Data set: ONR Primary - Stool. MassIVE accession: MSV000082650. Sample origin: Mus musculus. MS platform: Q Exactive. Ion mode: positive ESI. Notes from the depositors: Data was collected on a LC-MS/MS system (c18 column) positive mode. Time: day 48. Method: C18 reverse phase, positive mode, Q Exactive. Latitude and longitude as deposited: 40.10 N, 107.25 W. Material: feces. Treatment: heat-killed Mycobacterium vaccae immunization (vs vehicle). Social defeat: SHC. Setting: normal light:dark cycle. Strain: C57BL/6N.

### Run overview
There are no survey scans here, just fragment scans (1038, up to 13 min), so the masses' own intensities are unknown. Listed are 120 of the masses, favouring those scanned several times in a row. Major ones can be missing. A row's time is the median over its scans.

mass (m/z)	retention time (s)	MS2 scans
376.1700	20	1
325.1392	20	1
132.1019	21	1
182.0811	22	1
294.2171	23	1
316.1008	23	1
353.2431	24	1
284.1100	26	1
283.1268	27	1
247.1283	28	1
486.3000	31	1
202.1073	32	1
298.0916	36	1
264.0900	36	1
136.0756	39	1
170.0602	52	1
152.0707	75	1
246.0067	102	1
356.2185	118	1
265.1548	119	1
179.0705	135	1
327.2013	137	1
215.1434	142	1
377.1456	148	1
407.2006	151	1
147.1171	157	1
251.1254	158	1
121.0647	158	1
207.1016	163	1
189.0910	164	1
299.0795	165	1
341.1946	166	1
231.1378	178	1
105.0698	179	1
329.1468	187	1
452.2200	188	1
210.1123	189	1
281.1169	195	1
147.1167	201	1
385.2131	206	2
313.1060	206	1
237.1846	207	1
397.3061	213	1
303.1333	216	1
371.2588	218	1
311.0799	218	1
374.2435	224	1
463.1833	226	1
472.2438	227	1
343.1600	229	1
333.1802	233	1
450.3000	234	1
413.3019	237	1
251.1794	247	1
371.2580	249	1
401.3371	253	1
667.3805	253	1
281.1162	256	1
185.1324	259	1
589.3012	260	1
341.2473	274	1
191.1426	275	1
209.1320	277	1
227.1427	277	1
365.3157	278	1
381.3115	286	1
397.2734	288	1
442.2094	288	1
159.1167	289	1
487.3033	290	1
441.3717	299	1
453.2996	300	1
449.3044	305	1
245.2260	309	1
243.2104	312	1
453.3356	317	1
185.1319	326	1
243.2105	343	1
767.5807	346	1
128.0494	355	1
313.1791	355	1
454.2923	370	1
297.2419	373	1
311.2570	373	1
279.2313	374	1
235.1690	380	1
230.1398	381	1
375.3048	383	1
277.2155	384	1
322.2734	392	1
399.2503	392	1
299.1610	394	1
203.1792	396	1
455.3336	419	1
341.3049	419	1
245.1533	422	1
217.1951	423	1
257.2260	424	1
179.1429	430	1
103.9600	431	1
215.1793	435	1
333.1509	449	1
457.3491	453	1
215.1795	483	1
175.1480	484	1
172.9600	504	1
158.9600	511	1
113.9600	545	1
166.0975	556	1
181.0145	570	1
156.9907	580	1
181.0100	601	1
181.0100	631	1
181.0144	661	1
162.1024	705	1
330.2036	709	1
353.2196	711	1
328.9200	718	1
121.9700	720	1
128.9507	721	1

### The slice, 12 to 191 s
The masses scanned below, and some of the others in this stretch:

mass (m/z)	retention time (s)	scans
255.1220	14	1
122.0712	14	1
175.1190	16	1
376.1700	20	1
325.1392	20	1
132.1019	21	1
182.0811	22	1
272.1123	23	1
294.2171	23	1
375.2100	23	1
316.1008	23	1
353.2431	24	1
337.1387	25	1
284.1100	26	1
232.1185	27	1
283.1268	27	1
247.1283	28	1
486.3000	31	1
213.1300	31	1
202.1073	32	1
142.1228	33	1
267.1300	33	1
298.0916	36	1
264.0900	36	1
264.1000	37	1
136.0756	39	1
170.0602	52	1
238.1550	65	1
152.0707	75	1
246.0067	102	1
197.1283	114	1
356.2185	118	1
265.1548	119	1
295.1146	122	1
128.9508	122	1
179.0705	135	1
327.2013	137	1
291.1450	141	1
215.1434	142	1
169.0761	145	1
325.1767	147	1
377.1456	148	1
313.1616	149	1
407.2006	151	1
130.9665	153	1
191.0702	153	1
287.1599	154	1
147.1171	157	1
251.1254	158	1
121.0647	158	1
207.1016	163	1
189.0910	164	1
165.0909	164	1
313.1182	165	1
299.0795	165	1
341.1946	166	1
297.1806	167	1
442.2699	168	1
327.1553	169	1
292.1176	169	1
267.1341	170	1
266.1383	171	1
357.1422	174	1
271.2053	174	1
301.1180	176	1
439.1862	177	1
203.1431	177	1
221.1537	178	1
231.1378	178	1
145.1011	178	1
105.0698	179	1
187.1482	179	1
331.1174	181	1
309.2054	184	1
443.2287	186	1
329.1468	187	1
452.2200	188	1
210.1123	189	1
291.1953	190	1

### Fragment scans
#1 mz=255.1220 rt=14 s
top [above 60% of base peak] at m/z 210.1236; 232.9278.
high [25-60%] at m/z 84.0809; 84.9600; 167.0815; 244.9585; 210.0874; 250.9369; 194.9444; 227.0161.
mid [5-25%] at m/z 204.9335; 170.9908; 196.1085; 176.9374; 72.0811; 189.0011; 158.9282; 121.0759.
Fragments with one fitting formula: 121.0759 C7H9N2+, 84.0809 C5H10N+, 72.0811 C4H10N+.

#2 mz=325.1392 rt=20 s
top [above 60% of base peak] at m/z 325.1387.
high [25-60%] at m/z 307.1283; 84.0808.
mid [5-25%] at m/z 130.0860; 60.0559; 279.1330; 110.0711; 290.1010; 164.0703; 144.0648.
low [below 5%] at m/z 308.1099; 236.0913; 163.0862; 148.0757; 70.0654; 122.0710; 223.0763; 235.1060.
The ion is C15H21N2O6+. Confidence 0.93.
Structure candidates for C15H20N2O6 [M+H]+, most likely first:
- NC(CCCCNC1=CC(=O)C(=O)C=C1CCC(=O)O)C(=O)O: 10%
- none of these: 90%
Peaks:
- 70.0654 C4H8N+
- 84.0808 C5H10N+
- 130.0860 C6H12NO2+
- 144.0648 C6H10NO3+
- 148.0757 C9H10NO+
- 163.0862 C9H11N2O+
- 164.0703 C9H10NO2+
- 236.0913 C12H14NO4+ (C3H7NO2 lost)
- 279.1330 C14H19N2O4+ (CH2O2 lost)
- 307.1283 C15H19N2O5+ (H2O lost)
- 325.1387 precursor

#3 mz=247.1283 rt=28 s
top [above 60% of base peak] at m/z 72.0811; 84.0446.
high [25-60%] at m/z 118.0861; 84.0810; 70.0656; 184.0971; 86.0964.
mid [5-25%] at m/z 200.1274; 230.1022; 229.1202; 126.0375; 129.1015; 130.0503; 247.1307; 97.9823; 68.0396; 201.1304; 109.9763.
Level 3: related to the [M+H]+ ion of Gamma-Glutamylalanine, CC(NC(=O)CCC(N)C(=O)O)C(=O)O, with +C2H4 (+28.0313 Da). 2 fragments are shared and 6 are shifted. Likely C10H18N2O5, observed as [M+H]+. The scaffold is a hypothesis.
Peaks:
- 70.0656 C4H8N+
- 72.0811 C4H10N+
- 84.0446 C4H6NO+
- 84.0810 C5H10N+
- 118.0861 C5H12NO2+
- 130.0503 C5H8NO3+
- 184.0971 C9H14NO3+ (CH5NO2 lost)
- 230.1022 C10H16NO5+ (NH3 lost)
- 247.1307 precursor

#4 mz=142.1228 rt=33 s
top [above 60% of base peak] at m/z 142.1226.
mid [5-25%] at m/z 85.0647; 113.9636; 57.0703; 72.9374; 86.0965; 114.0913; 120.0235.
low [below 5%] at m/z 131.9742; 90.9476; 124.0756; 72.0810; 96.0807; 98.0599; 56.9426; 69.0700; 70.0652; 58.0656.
The ion is C8H16NO+. Confidence 0.97.
Peaks:
- 57.0703 C4H9+ (C4H7NO lost)
- 58.0656 C3H8N+ (C5H8O lost)
- 69.0700 C5H9+ (C3H7NO lost)
- 70.0652 C4H8N+ (C4H8O lost)
- 72.0810 C4H10N+ (C4H6O lost)
- 85.0647 C5H9O+ (C3H7N lost)
- 86.0965 C5H12N+ (C3H4O lost)
- 96.0807 C6H10N+ (C2H6O lost)
- 98.0599 C5H8NO+ (C3H8 lost)
- 114.0913 C6H12NO+ (C2H4 lost)
- 142.1226 precursor

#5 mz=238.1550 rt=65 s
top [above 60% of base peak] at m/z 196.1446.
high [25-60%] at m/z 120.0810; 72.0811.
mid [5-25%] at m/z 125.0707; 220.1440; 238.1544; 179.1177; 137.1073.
Tentative composition C12H20N3O2+. Confidence 0.70.
Peaks:
- 72.0811 C4H10N+
- 120.0810 C8H10N+
- 125.0707 C6H9N2O+
- 137.1073 C8H13N2+
- 179.1177 C10H15N2O+ (C2H5NO lost)
- 196.1446 C10H18N3O+ (C2H2O lost)
- 220.1440 C12H18N3O+ (H2O lost)
- 238.1544 precursor

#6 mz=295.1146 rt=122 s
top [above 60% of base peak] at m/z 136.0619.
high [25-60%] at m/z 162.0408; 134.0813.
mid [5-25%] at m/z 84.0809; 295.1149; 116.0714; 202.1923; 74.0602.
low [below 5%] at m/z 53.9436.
Ion C11H15N6O4+, likely [M+H]+ of C11H14N6O4; structure open. Confidence 0.99.
Structure candidates for C11H14N6O4 [M+H]+, most likely first:
- COC(=O)C(NC(=O)Nc1ncnc2nc[nH]c12)C(C)O (in silico): 21%
- none of these: 79%
Peaks:
- 74.0602 C3H8NO+
- 84.0809 C5H10N+
- 116.0714 C5H10NO2+
- 134.0813 C5H12NO3+
- 136.0619 C5H6N5+
- 162.0408 C6H4N5O+
- 295.1149 precursor

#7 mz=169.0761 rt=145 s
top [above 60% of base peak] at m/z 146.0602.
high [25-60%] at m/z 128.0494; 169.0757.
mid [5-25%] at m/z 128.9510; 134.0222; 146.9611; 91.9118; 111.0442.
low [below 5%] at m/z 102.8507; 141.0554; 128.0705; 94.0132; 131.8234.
Probably not a sample metabolite as such: calcium adduct ion, CaC5H13N4+. Confidence 0.74.

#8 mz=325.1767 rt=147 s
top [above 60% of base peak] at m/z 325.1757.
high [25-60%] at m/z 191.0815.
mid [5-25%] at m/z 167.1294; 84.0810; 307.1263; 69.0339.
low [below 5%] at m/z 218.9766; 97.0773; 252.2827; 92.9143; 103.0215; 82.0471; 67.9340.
Tentative composition C16H25N2O5+. A better scan would help confirm this. Confidence 0.63.
Peaks:
- 69.0339 C4H5O+
- 84.0810 C5H10N+
- 191.0815 C10H11N2O2+
- 325.1757 precursor

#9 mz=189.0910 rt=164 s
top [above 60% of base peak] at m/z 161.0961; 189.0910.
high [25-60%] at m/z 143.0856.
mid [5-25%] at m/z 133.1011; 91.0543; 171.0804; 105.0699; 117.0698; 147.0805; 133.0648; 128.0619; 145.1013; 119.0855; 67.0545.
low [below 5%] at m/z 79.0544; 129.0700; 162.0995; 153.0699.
The ion is C12H13O2+. Confidence 1.00.
Peaks:
- 67.0545 C5H7+
- 91.0543 C7H7+ (C5H6O2 lost)
- 105.0699 C8H9+ (C4H4O2 lost)
- 117.0698 C9H9+ (C3H4O2 lost)
- 119.0855 C9H11+ (C3H2O2 lost)
- 133.0648 C9H9O+ (C3H4O lost)
- 133.1011 C10H13+ (C2O2 lost)
- 143.0856 C11H11+ (CH2O2 lost)
- 145.1013 C11H13+ (CO2 lost)
- 147.0805 C10H11O+ (C2H2O lost)
- 161.0961 C11H13O+ (CO lost)
- 171.0804 C12H11O+ (H2O lost)
- 189.0910 precursor

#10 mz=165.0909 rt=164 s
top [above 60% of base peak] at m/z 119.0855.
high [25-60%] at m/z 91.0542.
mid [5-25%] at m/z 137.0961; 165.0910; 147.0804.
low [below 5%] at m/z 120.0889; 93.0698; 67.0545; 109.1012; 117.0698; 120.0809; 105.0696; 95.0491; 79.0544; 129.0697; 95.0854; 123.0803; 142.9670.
The ion is C10H13O2+. Confidence 1.00.
Peaks:
- 91.0542 C7H7+ (C3H6O2 lost)
- 93.0698 C7H9+ (C3H4O2 lost)
- 119.0855 C9H11+ (CH2O2 lost)
- 137.0961 C9H13O+ (CO lost)
- 147.0804 C10H11O+ (H2O lost)
- 165.0910 precursor

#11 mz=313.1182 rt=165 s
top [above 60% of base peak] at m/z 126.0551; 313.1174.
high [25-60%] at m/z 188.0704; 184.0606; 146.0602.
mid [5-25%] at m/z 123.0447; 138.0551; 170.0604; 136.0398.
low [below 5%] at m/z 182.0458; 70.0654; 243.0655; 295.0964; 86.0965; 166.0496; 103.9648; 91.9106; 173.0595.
Ion C17H17N2O4+, likely [M+H]+ of C17H16N2O4; structure open. Confidence 0.98.
Structure candidates for C17H16N2O4 [M+H]+, most likely first:
- Calipyridone C, Cc1cc(O)cc(=O)n1C(Cc1c[nH]c2ccccc12)C(=O)O: 50%
- 2-(2,6-dihydroxyanilino)-3-(1H-indol-3-yl)propanoic acid, O=C(O)C(Cc1c[nH]c2ccccc12)Nc1c(O)cccc1O: 3%
- none of these: 47%
Peaks:
- 70.0654 C4H8N+
- 123.0447 C7H7O2+
- 126.0551 C6H8NO2+
- 136.0398 C7H6NO2+
- 138.0551 C7H8NO2+
- 146.0602 C9H8NO+
- 170.0604 C11H8NO+
- 184.0606 C8H10NO4+
- 188.0704 C11H10NO2+
- 243.0655 C14H11O4+ (C3H6N2 lost)
- 313.1174 precursor

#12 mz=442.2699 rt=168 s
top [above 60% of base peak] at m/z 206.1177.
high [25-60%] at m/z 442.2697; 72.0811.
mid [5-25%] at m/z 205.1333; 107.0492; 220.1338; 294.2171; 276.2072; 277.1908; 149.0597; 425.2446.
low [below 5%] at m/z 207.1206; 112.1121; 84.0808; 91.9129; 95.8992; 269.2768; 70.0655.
Ion C25H36N3O4+, likely [M+H]+ of C25H35N3O4; structure open. Confidence 0.97. Class: Phenols.
Structure candidates for C25H35N3O4 [M+H]+, most likely first:
- NCCCCN(CCCNC(=O)CCc1ccc(O)cc1)C(=O)CCc1ccc(O)cc1 (in silico): 17%
- O=C(CCc1ccc(O)cc1)NCCCCNCCCNC(=O)CCc1ccc(O)cc1 (in silico): 3%
- none of these: 80%
Peaks:
- 72.0811 C4H10N+
- 107.0492 C7H7O+
- 149.0597 C9H9O2+
- 205.1333 C12H17N2O+
- 206.1177 C12H16NO2+
- 220.1338 C13H18NO2+
- 276.2072 C16H26N3O+
- 277.1908 C16H25N2O2+
- 294.2171 C16H28N3O2+
- 425.2446 C25H33N2O4+ (NH3 lost)
- 442.2697 precursor

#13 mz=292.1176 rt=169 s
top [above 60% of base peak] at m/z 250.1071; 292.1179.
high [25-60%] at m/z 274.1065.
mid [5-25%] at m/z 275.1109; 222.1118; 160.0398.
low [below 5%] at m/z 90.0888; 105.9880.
The ion is C15H18NO5+. Confidence 0.98.
Peaks:
- 160.0398 C9H6NO2+
- 222.1118 C12H16NO3+ (C3H2O2 lost)
- 250.1071 C13H16NO4+ (C2H2O lost)
- 274.1065 C15H16NO4+ (H2O lost)
- 292.1179 precursor

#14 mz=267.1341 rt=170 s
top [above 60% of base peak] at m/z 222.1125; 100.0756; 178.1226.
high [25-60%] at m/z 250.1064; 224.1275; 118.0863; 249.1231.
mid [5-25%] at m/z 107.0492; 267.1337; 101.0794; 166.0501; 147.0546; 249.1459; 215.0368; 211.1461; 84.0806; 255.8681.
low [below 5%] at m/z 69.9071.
The ion is C13H19N2O4+. Confidence 0.97.
Peaks:
- 84.0806 C5H10N+
- 100.0756 C5H10NO+
- 107.0492 C7H7O+
- 118.0863 C5H12NO2+
- 147.0546 C8H7N2O+
- 166.0501 C8H8NO3+
- 178.1226 C11H16NO+ (C2H3NO3 lost)
- 222.1125 C12H16NO3+ (CH3NO lost)
- 224.1275 C12H18NO3+ (HNCO lost)
- 249.1231 C13H17N2O3+ (H2O lost)
- 250.1064 C13H16NO4+ (NH3 lost)
- 267.1337 precursor

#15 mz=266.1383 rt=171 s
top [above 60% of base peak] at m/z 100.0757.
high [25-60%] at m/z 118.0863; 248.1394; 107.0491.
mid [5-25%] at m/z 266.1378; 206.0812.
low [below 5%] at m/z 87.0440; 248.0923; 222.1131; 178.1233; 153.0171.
The ion is C14H20NO4+. Confidence 1.00.
Peaks:
- 87.0440 C4H7O2+
- 100.0757 C5H10NO+
- 107.0491 C7H7O+
- 118.0863 C5H12NO2+
- 206.0812 C11H12NO3+ (C3H8O lost)
- 266.1378 precursor

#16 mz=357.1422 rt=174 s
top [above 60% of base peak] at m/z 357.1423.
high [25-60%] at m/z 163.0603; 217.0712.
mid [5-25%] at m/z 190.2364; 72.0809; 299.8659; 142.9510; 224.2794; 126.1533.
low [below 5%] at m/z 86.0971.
The ion is C17H22N2NaO5+. This ion alone may not settle the call. Confidence 0.94.
Peaks:
- 72.0809 C4H10N+
- 86.0971 C5H12N+
- 163.0603 C6H11O5+
- 217.0712 C10H12NNaO3+•
- 357.1423 precursor

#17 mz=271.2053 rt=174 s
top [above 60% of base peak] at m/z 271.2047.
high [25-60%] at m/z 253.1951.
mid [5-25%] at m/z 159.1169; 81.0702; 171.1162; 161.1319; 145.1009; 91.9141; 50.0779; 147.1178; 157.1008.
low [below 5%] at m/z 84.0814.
The ion is C19H27O+. Confidence 1.00. Class: Steroids and steroid derivatives.
Peaks:
- 81.0702 C6H9+
- 145.1009 C11H13+
- 147.1178 C11H15+
- 157.1008 C12H13+
- 159.1169 C12H15+
- 161.1319 C12H17+
- 171.1162 C13H15+
- 253.1951 C19H25+ (H2O lost)
- 271.2047 precursor

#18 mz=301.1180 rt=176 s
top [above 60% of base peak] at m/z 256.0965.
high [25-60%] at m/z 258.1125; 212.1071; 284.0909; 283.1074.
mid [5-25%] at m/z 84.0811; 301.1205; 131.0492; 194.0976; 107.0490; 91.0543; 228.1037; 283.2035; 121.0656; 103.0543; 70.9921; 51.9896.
The ion is C16H17N2O4+. Confidence 1.00.
Peaks:
- 84.0811 C5H10N+
- 91.0543 C7H7+
- 103.0543 C8H7+
- 107.0490 C7H7O+
- 121.0656 C8H9O+
- 131.0492 C9H7O+
- 212.1071 C14H14NO+ (C2H3NO3 lost)
- 256.0965 C15H14NO3+ (CH3NO lost)
- 258.1125 C15H16NO3+ (HNCO lost)
- 283.1074 C16H15N2O3+ (H2O lost)
- 284.0909 C16H14NO4+ (NH3 lost)
- 301.1205 precursor

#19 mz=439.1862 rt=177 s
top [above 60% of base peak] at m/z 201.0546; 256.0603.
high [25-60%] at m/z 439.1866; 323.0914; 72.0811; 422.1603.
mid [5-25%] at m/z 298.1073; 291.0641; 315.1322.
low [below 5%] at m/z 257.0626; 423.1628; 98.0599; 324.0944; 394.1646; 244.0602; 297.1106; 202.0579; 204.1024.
Tentative composition C24H27N2O6+. Confidence 0.88.
Peaks:
- 72.0811 C4H10N+
- 201.0546 C12H9O3+
- 256.0603 C14H10NO4+
- 291.0641 C18H11O4+
- 298.1073 C17H16NO4+
- 323.0914 C19H15O5+
- 422.1603 C24H24NO6+ (NH3 lost)
- 439.1866 precursor

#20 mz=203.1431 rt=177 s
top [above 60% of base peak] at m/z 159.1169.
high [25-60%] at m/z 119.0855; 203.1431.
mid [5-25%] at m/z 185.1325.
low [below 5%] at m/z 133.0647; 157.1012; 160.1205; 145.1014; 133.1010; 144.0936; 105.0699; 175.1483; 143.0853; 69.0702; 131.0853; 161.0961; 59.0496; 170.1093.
The ion is C14H19O+. Possibly formed in the source. Confidence 0.99.
Peaks:
- 119.0855 C9H11+ (C5H8O lost)
- 133.0647 C9H9O+ (C5H10 lost)
- 157.1012 C12H13+ (C2H6O lost)
- 159.1169 C12H15+ (C2H4O lost)
- 185.1325 C14H17+ (H2O lost)
- 203.1431 precursor

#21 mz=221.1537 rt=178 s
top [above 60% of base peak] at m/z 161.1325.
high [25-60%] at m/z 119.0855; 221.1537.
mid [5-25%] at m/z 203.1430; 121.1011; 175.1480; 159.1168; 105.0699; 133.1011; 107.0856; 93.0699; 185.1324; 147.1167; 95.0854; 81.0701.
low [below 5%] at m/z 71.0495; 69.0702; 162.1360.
Ion C14H21O2+, likely [M+H]+ of C14H20O2; structure open. Confidence 0.85.
Peaks:
- 69.0702 C5H9+
- 71.0495 C4H7O+
- 81.0701 C6H9+
- 93.0699 C7H9+
- 95.0854 C7H11+
- 105.0699 C8H9+
- 107.0856 C8H11+
- 119.0855 C9H11+
- 121.1011 C9H13+
- 133.1011 C10H13+ (C4H8O2 lost)
- 147.1167 C11H15+ (C3H6O2 lost)
- 159.1168 C12H15+ (C2H6O2 lost)
- 161.1325 C12H17+ (C2H4O2 lost)
- 175.1480 C13H19+ (CH2O2 lost)
- 185.1324 C14H17+ (2 H2O lost)
- 203.1430 C14H19O+ (H2O lost)
- 221.1537 precursor

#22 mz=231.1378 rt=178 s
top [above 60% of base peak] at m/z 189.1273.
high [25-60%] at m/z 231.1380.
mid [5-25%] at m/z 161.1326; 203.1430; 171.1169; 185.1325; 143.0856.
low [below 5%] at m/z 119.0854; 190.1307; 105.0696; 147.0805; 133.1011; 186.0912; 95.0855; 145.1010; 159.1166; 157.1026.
The ion is C15H19O2+. Confidence 1.00.
Peaks:
- 105.0696 C8H9+
- 119.0854 C9H11+
- 143.0856 C11H11+ (C4H8O2 lost)
- 161.1326 C12H17+ (C3H2O2 lost)
- 171.1169 C13H15+ (C2H4O2 lost)
- 185.1325 C14H17+ (CH2O2 lost)
- 189.1273 C13H17O+ (C2H2O lost)
- 203.1430 C14H19O+ (CO lost)
- 231.1380 precursor

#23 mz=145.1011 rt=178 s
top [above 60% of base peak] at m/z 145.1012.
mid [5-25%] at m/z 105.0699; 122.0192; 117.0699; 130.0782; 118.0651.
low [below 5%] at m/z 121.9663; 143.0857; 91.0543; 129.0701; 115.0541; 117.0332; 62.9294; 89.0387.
The ion is C11H13+. Confidence 1.00.
Structure candidates for C11H14O [M+H-H2O]+, most likely first:
- 4-methyl-1,2,3,4-tetrahydronaphthalen-1-ol, CC1CCC(O)c2ccccc21: 4%
- 1-methyl-3,4-dihydro-2H-naphthalen-1-ol, CC1(O)CCCc2ccccc21: 4%
- 2,2-dimethyl-1,3-dihydroinden-1-ol, CC1(C)Cc2ccccc2C1O: 3%
- none of these: 89%
Peaks:
- 91.0543 C7H7+ (C4H6 lost)
- 105.0699 C8H9+ (C3H4 lost)
- 115.0541 C9H7+ (C2H6 lost)
- 117.0699 C9H9+ (C2H4 lost)
- 129.0701 C10H9+ (CH4 lost)
- 130.0782 C10H10+•
- 145.1012 precursor

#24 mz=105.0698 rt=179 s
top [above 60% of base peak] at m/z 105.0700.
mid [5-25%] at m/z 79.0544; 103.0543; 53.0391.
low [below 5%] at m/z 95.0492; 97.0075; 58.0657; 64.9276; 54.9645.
The ion is C8H9+. Confidence 1.00.
Peaks:
- 53.0391 C4H5+ (C4H4 lost)
- 79.0544 C6H7+ (C2H2 lost)
- 105.0700 precursor

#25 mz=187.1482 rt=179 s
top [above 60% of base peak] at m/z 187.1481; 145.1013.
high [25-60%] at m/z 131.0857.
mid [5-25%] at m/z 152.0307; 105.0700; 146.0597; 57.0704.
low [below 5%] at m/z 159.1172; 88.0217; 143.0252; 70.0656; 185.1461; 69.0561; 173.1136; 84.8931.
The ion is C14H19+. Confidence 1.00.
Peaks:
- 57.0704 C4H9+
- 105.0700 C8H9+ (C6H10 lost)
- 131.0857 C10H11+ (C4H8 lost)
- 145.1013 C11H13+ (C3H6 lost)
- 159.1172 C12H15+ (C2H4 lost)
- 187.1481 precursor

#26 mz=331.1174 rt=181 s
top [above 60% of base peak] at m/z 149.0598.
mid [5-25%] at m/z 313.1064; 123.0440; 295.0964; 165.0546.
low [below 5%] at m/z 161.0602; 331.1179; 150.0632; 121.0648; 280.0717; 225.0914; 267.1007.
Ion C18H19O6+, likely [M+H]+ of C18H18O6; structure open. Confidence 0.99. Class: Furanoid lignans.
Structure candidates for C18H18O6 [M+H]+, most likely first:
- 3,4-bis[(3,4-dihydroxyphenyl)methyl]oxolan-2-one, O=C1OCC(Cc2ccc(O)c(O)c2)C1Cc1ccc(O)c(O)c1: 13%
- O=C1OCC(Cc2cc(O)cc(O)c2)C1Cc1cc(O)cc(O)c1 (in silico): 6%
- none of these: 81%
Peaks:
- 123.0440 C7H7O2+
- 149.0598 C9H9O2+
- 161.0602 C10H9O2+
- 165.0546 C9H9O3+
- 295.0964 C18H15O4+ (2 H2O lost)
- 313.1064 C18H17O5+ (H2O lost)
- 331.1179 precursor

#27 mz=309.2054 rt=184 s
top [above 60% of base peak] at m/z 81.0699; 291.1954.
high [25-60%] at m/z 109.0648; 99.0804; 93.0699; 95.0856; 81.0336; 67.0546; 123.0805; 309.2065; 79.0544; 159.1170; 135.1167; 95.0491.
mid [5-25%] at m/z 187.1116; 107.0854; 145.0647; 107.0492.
The ion is C18H29O4+. Confidence 1.00.
Peaks:
- 67.0546 C5H7+
- 79.0544 C6H7+
- 81.0336 C5H5O+
- 81.0699 C6H9+
- 93.0699 C7H9+
- 95.0491 C6H7O+
- 95.0856 C7H11+
- 99.0804 C6H11O+
- 107.0492 C7H7O+
- 107.0854 C8H11+
- 109.0648 C7H9O+
- 123.0805 C8H11O+
- 135.1167 C10H15+
- 145.0647 C10H9O+
- 159.1170 C12H15+
- 291.1954 C18H27O3+ (H2O lost)
- 309.2065 precursor

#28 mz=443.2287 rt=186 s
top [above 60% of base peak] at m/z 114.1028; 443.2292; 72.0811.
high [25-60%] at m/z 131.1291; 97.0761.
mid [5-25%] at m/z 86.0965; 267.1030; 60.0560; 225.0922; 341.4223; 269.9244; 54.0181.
Ion C23H31N4O5+, likely [M+H]+ of C23H30N4O5; structure open. Confidence 0.96.
Peaks:
- 72.0811 C4H10N+
- 86.0965 C5H12N+
- 97.0761 C5H9N2+
- 114.1028 C5H12N3+
- 131.1291 C5H15N4+
- 443.2292 precursor

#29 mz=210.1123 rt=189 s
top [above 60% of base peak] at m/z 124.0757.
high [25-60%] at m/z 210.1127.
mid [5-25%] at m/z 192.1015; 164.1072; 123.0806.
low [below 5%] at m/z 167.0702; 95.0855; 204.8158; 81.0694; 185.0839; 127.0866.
Ion C11H16NO3+, likely [M+H]+ of C11H15NO3; structure open. Confidence 0.76.
Peaks:
- 95.0855 C7H11+
- 123.0806 C8H11O+ (C3H5NO2 lost)
- 124.0757 C7H10NO+ (C4H6O2 lost)
- 164.1072 C10H14NO+ (CH2O2 lost)
- 167.0702 C9H11O3+ (C2H5N lost)
- 192.1015 C11H14NO2+ (H2O lost)
- 210.1127 precursor

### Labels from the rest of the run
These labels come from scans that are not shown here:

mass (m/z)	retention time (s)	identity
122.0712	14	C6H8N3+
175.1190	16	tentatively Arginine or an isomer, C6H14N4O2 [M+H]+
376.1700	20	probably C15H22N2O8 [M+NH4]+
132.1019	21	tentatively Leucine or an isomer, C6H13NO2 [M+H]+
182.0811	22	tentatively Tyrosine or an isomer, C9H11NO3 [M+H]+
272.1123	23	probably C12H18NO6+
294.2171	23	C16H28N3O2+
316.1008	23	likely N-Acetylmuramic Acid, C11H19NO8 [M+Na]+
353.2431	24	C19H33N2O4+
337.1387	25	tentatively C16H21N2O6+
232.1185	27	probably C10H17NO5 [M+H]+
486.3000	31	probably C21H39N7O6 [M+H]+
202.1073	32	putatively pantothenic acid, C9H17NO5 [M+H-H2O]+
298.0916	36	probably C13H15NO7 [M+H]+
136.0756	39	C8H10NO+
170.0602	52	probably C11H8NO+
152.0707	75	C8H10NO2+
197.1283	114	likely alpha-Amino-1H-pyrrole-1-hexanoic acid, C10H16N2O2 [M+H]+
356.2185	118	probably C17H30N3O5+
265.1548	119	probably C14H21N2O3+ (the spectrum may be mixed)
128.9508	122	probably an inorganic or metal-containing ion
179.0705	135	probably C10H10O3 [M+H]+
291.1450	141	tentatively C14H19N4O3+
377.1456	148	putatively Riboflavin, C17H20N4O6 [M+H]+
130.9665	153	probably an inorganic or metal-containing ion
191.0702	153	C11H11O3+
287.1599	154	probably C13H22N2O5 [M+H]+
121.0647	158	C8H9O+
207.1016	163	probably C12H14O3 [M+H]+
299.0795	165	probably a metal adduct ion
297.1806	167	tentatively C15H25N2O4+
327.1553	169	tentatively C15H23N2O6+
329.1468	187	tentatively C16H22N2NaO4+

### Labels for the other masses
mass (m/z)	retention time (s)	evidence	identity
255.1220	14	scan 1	unassigned
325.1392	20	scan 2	C15H21N2O6+
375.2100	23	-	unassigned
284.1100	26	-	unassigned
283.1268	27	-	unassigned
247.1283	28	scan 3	probably C10H18N2O5 [M+H]+
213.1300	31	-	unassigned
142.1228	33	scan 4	C8H16NO+
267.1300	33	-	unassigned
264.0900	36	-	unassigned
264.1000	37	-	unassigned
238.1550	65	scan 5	tentatively C12H20N3O2+
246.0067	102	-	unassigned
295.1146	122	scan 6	probably C11H14N6O4 [M+H]+
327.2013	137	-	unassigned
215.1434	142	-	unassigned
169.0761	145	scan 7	probably a calcium adduct ion
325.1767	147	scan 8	tentatively C16H25N2O5+
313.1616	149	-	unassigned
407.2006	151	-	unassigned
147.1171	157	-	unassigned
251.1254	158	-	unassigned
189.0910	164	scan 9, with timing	probably [M+H-H2O]+ of the molecule that gives 207.1016 (C12H14O3)
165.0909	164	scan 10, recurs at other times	C10H13O2+ (perhaps background, or a peak's tail)
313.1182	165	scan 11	probably C17H16N2O4 [M+H]+
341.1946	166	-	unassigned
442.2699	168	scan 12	probably C25H35N3O4 [M+H]+
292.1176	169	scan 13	C15H18NO5+
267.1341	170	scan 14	C13H19N2O4+
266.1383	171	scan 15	C14H20NO4+
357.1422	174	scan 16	probably C17H22N2NaO5+
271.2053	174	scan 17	C19H27O+
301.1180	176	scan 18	C16H17N2O4+
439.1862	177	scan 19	tentatively C24H27N2O6+
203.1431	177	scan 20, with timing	probably [M+H-H2O]+ of the molecule that gives 221.1537 (C14H20O2)
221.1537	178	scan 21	probably C14H20O2 [M+H]+
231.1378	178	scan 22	C15H19O2+
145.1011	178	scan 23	C11H13+
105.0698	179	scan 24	C8H9+
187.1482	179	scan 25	C14H19+
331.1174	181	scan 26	probably C18H18O6 [M+H]+
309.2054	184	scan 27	C18H29O4+
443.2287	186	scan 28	probably C23H30N4O5 [M+H]+
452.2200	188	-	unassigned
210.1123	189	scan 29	probably C11H15NO3 [M+H]+
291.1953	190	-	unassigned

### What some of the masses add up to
- At 163 s, 2 masses probably come from one molecule, C12H14O3: 207.1016 [M+H]+ and 189.0910 [M+H-H2O]+.
- At 178 s, 2 masses probably come from one molecule, C14H20O2: 221.1537 [M+H]+ and 203.1431 [M+H-H2O]+.